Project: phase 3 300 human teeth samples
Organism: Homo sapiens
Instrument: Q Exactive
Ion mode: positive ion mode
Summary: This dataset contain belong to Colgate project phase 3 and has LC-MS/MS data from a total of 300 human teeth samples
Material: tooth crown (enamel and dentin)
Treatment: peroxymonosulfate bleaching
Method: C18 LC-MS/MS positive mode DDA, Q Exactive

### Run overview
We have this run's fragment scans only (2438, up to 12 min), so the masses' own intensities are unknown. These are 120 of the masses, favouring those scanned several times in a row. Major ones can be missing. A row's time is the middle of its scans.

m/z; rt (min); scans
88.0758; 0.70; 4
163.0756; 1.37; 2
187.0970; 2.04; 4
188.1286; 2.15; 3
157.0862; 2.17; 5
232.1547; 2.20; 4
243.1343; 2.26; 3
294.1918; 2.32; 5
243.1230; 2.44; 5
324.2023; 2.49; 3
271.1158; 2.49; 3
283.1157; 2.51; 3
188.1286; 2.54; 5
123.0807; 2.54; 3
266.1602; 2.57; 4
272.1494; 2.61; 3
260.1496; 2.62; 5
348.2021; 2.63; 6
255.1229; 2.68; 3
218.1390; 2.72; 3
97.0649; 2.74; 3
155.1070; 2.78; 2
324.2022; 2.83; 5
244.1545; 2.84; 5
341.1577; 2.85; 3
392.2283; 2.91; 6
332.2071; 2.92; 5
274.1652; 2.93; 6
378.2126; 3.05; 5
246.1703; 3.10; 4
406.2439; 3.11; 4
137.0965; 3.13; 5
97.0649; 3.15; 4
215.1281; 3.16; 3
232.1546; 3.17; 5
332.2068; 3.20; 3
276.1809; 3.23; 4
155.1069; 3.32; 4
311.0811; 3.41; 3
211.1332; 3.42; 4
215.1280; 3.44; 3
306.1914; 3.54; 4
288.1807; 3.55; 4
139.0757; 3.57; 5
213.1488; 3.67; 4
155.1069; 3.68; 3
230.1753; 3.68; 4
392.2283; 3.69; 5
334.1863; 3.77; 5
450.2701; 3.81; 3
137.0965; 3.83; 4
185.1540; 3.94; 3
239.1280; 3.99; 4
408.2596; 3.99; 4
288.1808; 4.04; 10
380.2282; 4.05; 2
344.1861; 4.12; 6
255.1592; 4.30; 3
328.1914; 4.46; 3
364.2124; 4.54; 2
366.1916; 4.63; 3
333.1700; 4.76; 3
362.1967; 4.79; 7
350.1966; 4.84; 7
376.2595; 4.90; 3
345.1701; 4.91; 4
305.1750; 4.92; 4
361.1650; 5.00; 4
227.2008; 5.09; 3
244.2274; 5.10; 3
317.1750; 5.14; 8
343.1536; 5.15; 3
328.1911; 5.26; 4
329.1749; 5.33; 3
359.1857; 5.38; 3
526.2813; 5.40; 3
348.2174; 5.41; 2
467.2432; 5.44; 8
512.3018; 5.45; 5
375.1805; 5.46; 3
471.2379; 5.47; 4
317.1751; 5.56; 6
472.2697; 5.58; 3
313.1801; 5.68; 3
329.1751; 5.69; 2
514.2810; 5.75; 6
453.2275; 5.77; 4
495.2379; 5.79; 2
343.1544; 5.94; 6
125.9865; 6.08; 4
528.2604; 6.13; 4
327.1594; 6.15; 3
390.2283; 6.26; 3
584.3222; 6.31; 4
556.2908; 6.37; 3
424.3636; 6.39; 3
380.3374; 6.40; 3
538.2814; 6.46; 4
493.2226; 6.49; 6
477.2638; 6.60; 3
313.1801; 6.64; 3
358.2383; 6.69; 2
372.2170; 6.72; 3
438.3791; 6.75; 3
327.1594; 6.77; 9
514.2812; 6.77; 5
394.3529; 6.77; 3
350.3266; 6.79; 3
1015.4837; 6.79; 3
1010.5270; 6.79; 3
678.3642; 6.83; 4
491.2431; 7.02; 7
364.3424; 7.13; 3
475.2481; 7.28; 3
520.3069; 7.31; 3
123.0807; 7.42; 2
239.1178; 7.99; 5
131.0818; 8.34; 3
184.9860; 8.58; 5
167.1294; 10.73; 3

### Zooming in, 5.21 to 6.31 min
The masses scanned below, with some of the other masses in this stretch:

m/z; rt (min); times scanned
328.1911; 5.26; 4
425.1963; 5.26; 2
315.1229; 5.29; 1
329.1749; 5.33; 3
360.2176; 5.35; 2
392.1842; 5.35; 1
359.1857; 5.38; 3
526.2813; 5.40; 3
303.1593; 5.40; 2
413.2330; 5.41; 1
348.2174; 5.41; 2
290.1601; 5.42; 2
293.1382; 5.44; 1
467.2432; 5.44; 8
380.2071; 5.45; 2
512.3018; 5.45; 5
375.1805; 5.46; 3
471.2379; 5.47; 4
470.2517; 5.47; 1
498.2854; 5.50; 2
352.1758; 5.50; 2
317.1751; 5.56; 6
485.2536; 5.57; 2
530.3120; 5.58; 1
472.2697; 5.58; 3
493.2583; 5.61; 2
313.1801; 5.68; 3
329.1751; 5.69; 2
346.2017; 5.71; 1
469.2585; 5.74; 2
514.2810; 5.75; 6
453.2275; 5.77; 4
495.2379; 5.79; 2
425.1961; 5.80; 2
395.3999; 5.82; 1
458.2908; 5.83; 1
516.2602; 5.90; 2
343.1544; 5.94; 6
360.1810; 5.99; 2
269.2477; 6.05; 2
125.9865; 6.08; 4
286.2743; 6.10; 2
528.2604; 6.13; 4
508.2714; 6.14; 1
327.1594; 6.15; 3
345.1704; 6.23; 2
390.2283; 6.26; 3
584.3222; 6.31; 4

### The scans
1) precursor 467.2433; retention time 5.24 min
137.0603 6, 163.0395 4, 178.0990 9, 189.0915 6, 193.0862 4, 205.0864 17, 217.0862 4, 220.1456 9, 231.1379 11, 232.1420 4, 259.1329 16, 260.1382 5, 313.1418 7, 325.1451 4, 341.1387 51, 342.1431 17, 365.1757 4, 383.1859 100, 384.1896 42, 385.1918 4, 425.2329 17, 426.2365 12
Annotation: Ion C28H35O6+, likely [M+H]+ of C28H34O6; structure open. Confidence 0.87.
Peak assignments: m/z 425.2329 C26H33O5+ loss of C2H2O; m/z 383.1859 C23H27O5+ loss of C5H8O; m/z 365.1757 C23H25O4+; m/z 341.1387 C20H21O5+; m/z 259.1329 C16H19O3+; m/z 231.1379 C15H19O2+; m/z 205.0864 C12H13O3+; m/z 193.0862 C11H13O3+; m/z 189.0915 C12H13O2+; m/z 163.0395 C9H7O3+; m/z 137.0603 C8H9O2+

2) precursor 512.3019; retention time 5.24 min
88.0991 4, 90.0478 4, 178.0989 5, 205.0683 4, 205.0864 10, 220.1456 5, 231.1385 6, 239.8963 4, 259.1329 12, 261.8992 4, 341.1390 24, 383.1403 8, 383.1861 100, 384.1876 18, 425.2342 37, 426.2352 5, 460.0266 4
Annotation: Ion C30H42NO6+, likely [M+NH4]+ of C30H38O6; structure open. This scan alone may not settle the call. Confidence 0.83.
Peak assignments: m/z 425.2342 C26H33O5+ loss of C4H9NO; m/z 383.1861 C23H27O5+; m/z 341.1390 C20H21O5+; m/z 259.1329 C16H19O3+; m/z 231.1385 C15H19O2+; m/z 205.0864 C12H13O3+

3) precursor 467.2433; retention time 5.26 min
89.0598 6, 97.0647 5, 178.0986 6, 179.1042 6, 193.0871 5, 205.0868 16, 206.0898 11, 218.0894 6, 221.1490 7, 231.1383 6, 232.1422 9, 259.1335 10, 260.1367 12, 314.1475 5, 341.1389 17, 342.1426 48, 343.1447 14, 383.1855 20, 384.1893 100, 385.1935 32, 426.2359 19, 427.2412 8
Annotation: Tentative composition C28H35O6+. This scan alone may not settle the call.

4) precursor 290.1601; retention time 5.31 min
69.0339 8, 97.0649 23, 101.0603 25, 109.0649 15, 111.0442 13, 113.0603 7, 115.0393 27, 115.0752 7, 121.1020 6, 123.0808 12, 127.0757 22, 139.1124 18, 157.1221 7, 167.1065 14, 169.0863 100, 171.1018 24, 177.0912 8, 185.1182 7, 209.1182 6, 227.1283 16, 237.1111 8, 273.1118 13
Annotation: Ion C13H24NO6+, likely [M+NH4]+ of C13H20O6; structure open. Confidence 0.89.
Peak assignments: m/z 227.1283 C12H19O4+ loss of CH5NO2; m/z 209.1182 C12H17O3+; m/z 185.1182 C10H17O3+; m/z 177.0912 C11H13O2+; m/z 171.1018 C9H15O3+; m/z 169.0863 C9H13O3+; m/z 167.1065 C10H15O2+; m/z 157.1221 C9H17O2+; m/z 139.1124 C9H15O+; m/z 127.0757 C7H11O2+; m/z 121.1020 C9H13+; m/z 115.0752 C6H11O2+; m/z 115.0393 C5H7O3+; m/z 113.0603 C6H9O2+; m/z 111.0442 C6H7O2+; m/z 109.0649 C7H9O+; m/z 101.0603 C5H9O2+; m/z 97.0649 C6H9O+; m/z 69.0339 C4H5O+

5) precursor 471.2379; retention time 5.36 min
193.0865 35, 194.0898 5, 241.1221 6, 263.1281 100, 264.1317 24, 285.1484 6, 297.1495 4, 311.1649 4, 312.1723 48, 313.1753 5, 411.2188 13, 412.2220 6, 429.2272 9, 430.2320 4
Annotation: Tentative composition C27H35O7+. Confidence 0.54.
Peak assignments: m/z 429.2272 C25H33O6+ loss of C2H2O; m/z 411.2188 C25H31O5+ loss of C2H4O2; m/z 312.1723 C20H24O3+•; m/z 311.1649 C20H23O3+; m/z 285.1484 C18H21O3+; m/z 263.1281 C15H19O4+; m/z 241.1221 C16H17O2+; m/z 193.0865 C11H13O3+

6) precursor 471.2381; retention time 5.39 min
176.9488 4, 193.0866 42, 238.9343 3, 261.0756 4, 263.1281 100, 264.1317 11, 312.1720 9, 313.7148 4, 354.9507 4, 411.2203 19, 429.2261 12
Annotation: Tentative composition C27H35O7+. Confidence 0.54.
Peak assignments: m/z 263.1281 C15H19O4+; m/z 193.0866 C11H13O3+

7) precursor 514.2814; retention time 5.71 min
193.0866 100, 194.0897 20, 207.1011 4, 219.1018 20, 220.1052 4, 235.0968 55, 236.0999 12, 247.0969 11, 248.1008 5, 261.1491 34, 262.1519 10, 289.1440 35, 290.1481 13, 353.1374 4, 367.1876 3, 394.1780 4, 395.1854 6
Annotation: Tentative composition C29H40NO7+. Confidence 0.58.
Peak assignments: m/z 395.1854 C24H27O5+; m/z 289.1440 C17H21O4+; m/z 261.1491 C16H21O3+; m/z 247.0969 C14H15O4+; m/z 235.0968 C13H15O4+; m/z 219.1018 C13H15O3+; m/z 193.0866 C11H13O3+

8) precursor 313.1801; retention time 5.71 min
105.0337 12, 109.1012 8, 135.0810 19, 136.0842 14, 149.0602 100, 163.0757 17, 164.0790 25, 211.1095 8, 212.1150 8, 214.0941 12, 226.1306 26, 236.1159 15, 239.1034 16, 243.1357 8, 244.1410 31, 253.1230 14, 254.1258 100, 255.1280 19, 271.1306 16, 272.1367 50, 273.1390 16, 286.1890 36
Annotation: The ion is C20H25O3+. This scan alone may not settle the call. Much of the strong signal is not assigned to this ion.

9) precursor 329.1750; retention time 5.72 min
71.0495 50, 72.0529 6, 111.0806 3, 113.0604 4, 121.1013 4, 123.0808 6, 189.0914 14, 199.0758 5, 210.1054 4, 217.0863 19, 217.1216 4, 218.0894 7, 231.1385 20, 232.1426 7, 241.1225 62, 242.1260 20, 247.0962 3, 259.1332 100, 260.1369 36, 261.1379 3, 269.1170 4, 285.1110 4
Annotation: Ion C20H25O4+, likely [M+H]+ of C20H24O4; structure open. Confidence 0.87.
Peak assignments: m/z 269.1170 C17H17O3+ loss of C3H8O; m/z 259.1332 C16H19O3+ loss of C4H6O; m/z 241.1225 C16H17O2+ loss of C4H8O2; m/z 231.1385 C15H19O2+ loss of C5H6O2; m/z 217.0863 C13H13O3+; m/z 199.0758 C13H11O2+; m/z 189.0914 C12H13O2+; m/z 71.0495 C4H7O+

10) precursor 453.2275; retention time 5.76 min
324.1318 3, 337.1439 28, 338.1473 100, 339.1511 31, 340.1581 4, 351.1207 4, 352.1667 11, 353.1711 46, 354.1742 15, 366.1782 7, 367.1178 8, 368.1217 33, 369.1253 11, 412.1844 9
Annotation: Tentative composition C27H33O6+. This scan alone may not settle the call. Much of the strong signal is not assigned to this ion.

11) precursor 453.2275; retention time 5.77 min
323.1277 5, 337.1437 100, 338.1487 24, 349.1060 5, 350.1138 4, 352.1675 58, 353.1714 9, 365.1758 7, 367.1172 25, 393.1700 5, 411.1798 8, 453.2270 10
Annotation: Ion C27H33O6+, likely [M+H]+ of C27H32O6; structure open. Confidence 0.89.
Peak assignments: m/z 453.2270 C27H33O6+ precursor; m/z 393.1700 C24H25O5+ loss of C3H8O; m/z 365.1758 C23H25O4+ loss of C4H8O2; m/z 352.1675 C22H24O4+•; m/z 337.1437 C21H21O4+; m/z 323.1277 C20H19O4+

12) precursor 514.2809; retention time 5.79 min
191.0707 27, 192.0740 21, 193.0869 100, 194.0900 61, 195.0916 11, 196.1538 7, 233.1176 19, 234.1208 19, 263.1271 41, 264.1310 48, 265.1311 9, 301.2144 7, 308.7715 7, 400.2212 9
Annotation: Tentative composition C29H40NO7+. Another ion of the same compound would help confirm this.

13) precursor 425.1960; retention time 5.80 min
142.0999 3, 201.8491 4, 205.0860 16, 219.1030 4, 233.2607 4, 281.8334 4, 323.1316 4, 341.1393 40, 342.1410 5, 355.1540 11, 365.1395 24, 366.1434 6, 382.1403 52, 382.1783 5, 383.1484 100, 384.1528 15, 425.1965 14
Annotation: Tentative composition C25H29O6+.

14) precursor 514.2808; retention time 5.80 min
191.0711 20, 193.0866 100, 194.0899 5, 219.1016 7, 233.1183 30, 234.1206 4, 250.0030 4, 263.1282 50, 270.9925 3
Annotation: Tentative composition C29H40NO7+. Another ion of the same compound would help confirm this. Confidence 0.61.
Peak assignments: m/z 263.1282 C15H19O4+; m/z 233.1183 C14H17O3+; m/z 219.1016 C13H15O3+; m/z 193.0866 C11H13O3+; m/z 191.0711 C11H11O3+

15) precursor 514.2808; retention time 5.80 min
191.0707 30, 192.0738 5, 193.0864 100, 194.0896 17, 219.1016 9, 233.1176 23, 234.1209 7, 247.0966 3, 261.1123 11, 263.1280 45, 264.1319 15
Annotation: Tentative composition C29H40NO7+. Another ion of the same compound would help confirm this. Confidence 0.68.
Peak assignments: m/z 263.1280 C15H19O4+; m/z 261.1123 C15H17O4+; m/z 233.1176 C14H17O3+; m/z 219.1016 C13H15O3+; m/z 193.0864 C11H13O3+; m/z 191.0707 C11H11O3+

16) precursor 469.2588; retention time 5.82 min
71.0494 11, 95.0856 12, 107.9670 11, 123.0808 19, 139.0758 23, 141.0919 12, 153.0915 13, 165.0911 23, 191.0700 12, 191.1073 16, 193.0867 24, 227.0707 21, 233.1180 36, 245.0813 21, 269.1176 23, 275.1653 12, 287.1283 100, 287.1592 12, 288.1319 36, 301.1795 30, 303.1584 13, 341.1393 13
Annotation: Ion C28H37O6+, likely [M+H]+ of C28H36O6; structure open. Confidence 0.81.
Peak assignments: m/z 341.1393 C20H21O5+; m/z 287.1283 C17H19O4+; m/z 275.1653 C17H23O3+; m/z 269.1176 C17H17O3+; m/z 245.0813 C14H13O4+; m/z 233.1180 C14H17O3+; m/z 227.0707 C14H11O3+; m/z 193.0867 C11H13O3+; m/z 191.1073 C12H15O2+; m/z 191.0700 C11H11O3+; m/z 165.0911 C10H13O2+; m/z 153.0915 C9H13O2+; m/z 141.0919 C8H13O2+; m/z 139.0758 C8H11O2+; m/z 95.0856 C7H11+; m/z 71.0494 C4H7O+

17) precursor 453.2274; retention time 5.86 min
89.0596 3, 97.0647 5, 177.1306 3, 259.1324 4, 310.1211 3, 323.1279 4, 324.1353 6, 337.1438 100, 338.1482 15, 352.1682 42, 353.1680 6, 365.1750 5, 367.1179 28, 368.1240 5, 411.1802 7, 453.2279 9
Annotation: Ion C27H33O6+, likely [M+H]+ of C27H32O6; structure open. Confidence 0.88.
Peak assignments: m/z 453.2279 C27H33O6+ precursor; m/z 411.1802 C24H27O6+ loss of C3H6; m/z 367.1179 C21H19O6+ loss of C6H14; m/z 365.1750 C23H25O4+ loss of C4H8O2; m/z 352.1682 C22H24O4+•; m/z 337.1438 C21H21O4+; m/z 323.1279 C20H19O4+; m/z 97.0647 C6H9O+

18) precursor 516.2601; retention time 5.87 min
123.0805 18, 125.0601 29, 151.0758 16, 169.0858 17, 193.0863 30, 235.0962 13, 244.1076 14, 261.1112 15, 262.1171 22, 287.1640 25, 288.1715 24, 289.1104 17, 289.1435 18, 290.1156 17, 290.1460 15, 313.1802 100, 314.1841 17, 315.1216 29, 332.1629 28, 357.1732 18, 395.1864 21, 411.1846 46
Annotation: Losses from the precursor: C8H13NO5 to 313.1802. Small ions: 151.0758 C9H11O2+, 125.0601 C7H9O2+.

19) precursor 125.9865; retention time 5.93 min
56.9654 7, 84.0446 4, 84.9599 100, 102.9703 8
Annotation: Likely calcium adduct ion: CaC3H4NO2+. Confidence 0.65.

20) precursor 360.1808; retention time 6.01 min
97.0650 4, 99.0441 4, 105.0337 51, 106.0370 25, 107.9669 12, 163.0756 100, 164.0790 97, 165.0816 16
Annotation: Likely Di(propylene glycol) dibenzoate, CC(COCC(C)OC(=O)c1ccccc1)OC(=O)c1ccccc1 or a close isomer (C20H22O5, [M+NH4]+). Confidence 0.77. Class: Benzene and substituted derivatives.
Peak assignments: m/z 163.0756 C10H11O2+; m/z 105.0337 C7H5O+; m/z 99.0441 C5H7O2+; m/z 97.0650 C6H9O+
Structure candidates for C20H22O5 [M+NH4]+, most likely first: 0.30 Di(propylene glycol) dibenzoate, CC(COCC(C)OC(=O)c1ccccc1)OC(=O)c1ccccc1; 0.14 2-(2-benzoyloxypropoxy)propyl benzoate, CC(COC(=O)c1ccccc1)OCC(C)OC(=O)c1ccccc1; 0.05 2-(1-benzoyloxypropan-2-yloxy)propyl benzoate, CC(COC(=O)c1ccccc1)OC(C)COC(=O)c1ccccc1; 0.04 3-(3-benzoyloxypropoxy)propyl benzoate, O=C(OCCCOCCCOC(=O)c1ccccc1)c1ccccc1; 0.47 none of these

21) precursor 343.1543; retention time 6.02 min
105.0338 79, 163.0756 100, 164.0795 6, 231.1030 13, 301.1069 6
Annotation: Comes out with scan 20, and together they fit one molecule, C20H22O5, as [M+NH4]+ there and [M+H]+ here. Tentatively Di(propylene glycol) dibenzoate, CC(COCC(C)OC(=O)c1ccccc1)OC(=O)c1ccccc1 (C20H22O5, [M+H]+). Confidence 0.60. Class: Benzene and substituted derivatives.
Peak assignments: m/z 301.1069 C17H17O5+ loss of C3H6; m/z 231.1030 C14H15O3+; m/z 163.0756 C10H11O2+; m/z 105.0338 C7H5O+
Structure candidates for C20H22O5 [M+H]+, most likely first: 0.60 Di(propylene glycol) dibenzoate, CC(COCC(C)OC(=O)c1ccccc1)OC(=O)c1ccccc1; 0.11 2-(2-benzoyloxypropoxy)propyl benzoate, CC(COC(=O)c1ccccc1)OCC(C)OC(=O)c1ccccc1; 0.10 3-(3-benzoyloxypropoxy)propyl benzoate, O=C(OCCCOCCCOC(=O)c1ccccc1)c1ccccc1; 0.09 2-(1-benzoyloxypropan-2-yloxy)propyl benzoate, CC(COC(=O)c1ccccc1)OC(C)COC(=O)c1ccccc1; 0.10 none of these

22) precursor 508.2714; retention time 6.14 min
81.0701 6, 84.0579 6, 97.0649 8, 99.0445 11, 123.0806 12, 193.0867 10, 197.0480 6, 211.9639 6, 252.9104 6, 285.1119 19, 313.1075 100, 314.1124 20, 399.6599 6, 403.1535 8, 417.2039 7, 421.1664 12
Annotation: Small ions: 99.0445 C5H7O2+, 97.0649 C6H9O+, 81.0701 C6H9+.

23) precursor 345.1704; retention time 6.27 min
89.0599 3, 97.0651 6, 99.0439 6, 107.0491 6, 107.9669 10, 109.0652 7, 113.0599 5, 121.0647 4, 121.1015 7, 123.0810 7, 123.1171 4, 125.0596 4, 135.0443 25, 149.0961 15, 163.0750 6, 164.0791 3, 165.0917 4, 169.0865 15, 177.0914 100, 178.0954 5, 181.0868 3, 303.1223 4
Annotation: Ion C20H25O5+, likely [M+H]+ of C20H24O5; structure open. Confidence 0.97.
Peak assignments: m/z 177.0914 C11H13O2+; m/z 169.0865 C9H13O3+; m/z 165.0917 C10H13O2+; m/z 163.0750 C10H11O2+; m/z 149.0961 C10H13O+; m/z 135.0443 C8H7O2+; m/z 123.1171 C9H15+; m/z 121.1015 C9H13+; m/z 121.0647 C8H9O+; m/z 113.0599 C6H9O2+; m/z 109.0652 C7H9O+; m/z 107.0491 C7H7O+; m/z 99.0439 C5H7O2+; m/z 97.0651 C6H9O+

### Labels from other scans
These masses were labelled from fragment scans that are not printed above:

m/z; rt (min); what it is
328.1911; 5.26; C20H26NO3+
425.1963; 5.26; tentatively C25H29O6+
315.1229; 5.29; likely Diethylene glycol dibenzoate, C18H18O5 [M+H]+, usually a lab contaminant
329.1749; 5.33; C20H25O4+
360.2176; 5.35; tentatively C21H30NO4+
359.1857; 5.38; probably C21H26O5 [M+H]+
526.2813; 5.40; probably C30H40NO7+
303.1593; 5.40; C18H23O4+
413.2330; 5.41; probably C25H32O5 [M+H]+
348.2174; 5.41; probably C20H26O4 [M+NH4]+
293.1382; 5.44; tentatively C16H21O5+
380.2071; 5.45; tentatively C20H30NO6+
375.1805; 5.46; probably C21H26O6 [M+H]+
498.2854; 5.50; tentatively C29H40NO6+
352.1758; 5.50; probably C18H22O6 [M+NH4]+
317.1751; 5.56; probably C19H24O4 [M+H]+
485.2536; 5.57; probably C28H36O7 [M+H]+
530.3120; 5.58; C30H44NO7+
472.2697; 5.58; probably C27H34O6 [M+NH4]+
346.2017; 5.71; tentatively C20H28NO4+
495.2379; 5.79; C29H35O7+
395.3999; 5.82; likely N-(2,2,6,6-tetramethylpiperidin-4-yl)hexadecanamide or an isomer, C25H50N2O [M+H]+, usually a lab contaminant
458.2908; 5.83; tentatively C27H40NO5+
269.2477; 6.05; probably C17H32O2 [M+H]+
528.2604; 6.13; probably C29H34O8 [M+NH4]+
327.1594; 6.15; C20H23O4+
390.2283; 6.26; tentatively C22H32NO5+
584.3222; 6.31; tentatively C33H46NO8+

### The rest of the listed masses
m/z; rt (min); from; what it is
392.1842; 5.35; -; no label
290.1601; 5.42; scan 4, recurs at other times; probably C13H20O6 [M+NH4]+ (perhaps background, or a peak's tail)
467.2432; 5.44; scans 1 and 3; probably C28H34O6 [M+H]+
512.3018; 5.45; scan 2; probably C30H38O6 [M+NH4]+
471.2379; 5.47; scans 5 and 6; tentatively C27H35O7+
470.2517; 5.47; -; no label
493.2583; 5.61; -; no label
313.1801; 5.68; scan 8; probably C20H25O3+ (the spectrum may be mixed)
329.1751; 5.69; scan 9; probably C20H24O4 [M+H]+
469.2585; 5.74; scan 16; probably C28H36O6 [M+H]+
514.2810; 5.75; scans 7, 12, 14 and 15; tentatively C29H40NO7+
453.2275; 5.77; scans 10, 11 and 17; probably C27H32O6 [M+H]+
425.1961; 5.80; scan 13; tentatively C25H29O6+
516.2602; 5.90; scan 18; no label
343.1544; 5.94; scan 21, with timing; probably [M+H]+ of the molecule that gives 360.1810 (likely Di(propylene glycol) dibenzoate or an isomer), usually a lab contaminant
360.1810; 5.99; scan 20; likely Di(propylene glycol) dibenzoate or an isomer, C20H22O5 [M+NH4]+, usually a lab contaminant
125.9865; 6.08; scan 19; probably a calcium adduct ion
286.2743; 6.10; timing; probably [M+NH4]+ of the molecule that gives 269.2477 (C17H32O2)
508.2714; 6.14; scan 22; no label
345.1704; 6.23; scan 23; probably C20H24O5 [M+H]+

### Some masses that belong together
- At 5.99 min, 2 masses probably come from one molecule, likely Di(propylene glycol) dibenzoate or an isomer (C20H22O5), usually a lab contaminant: 360.1810 [M+NH4]+ and 343.1544 [M+H]+.
- At 6.05 min, 2 masses probably come from one molecule, C17H32O2: 269.2477 [M+H]+ and 286.2743 [M+NH4]+.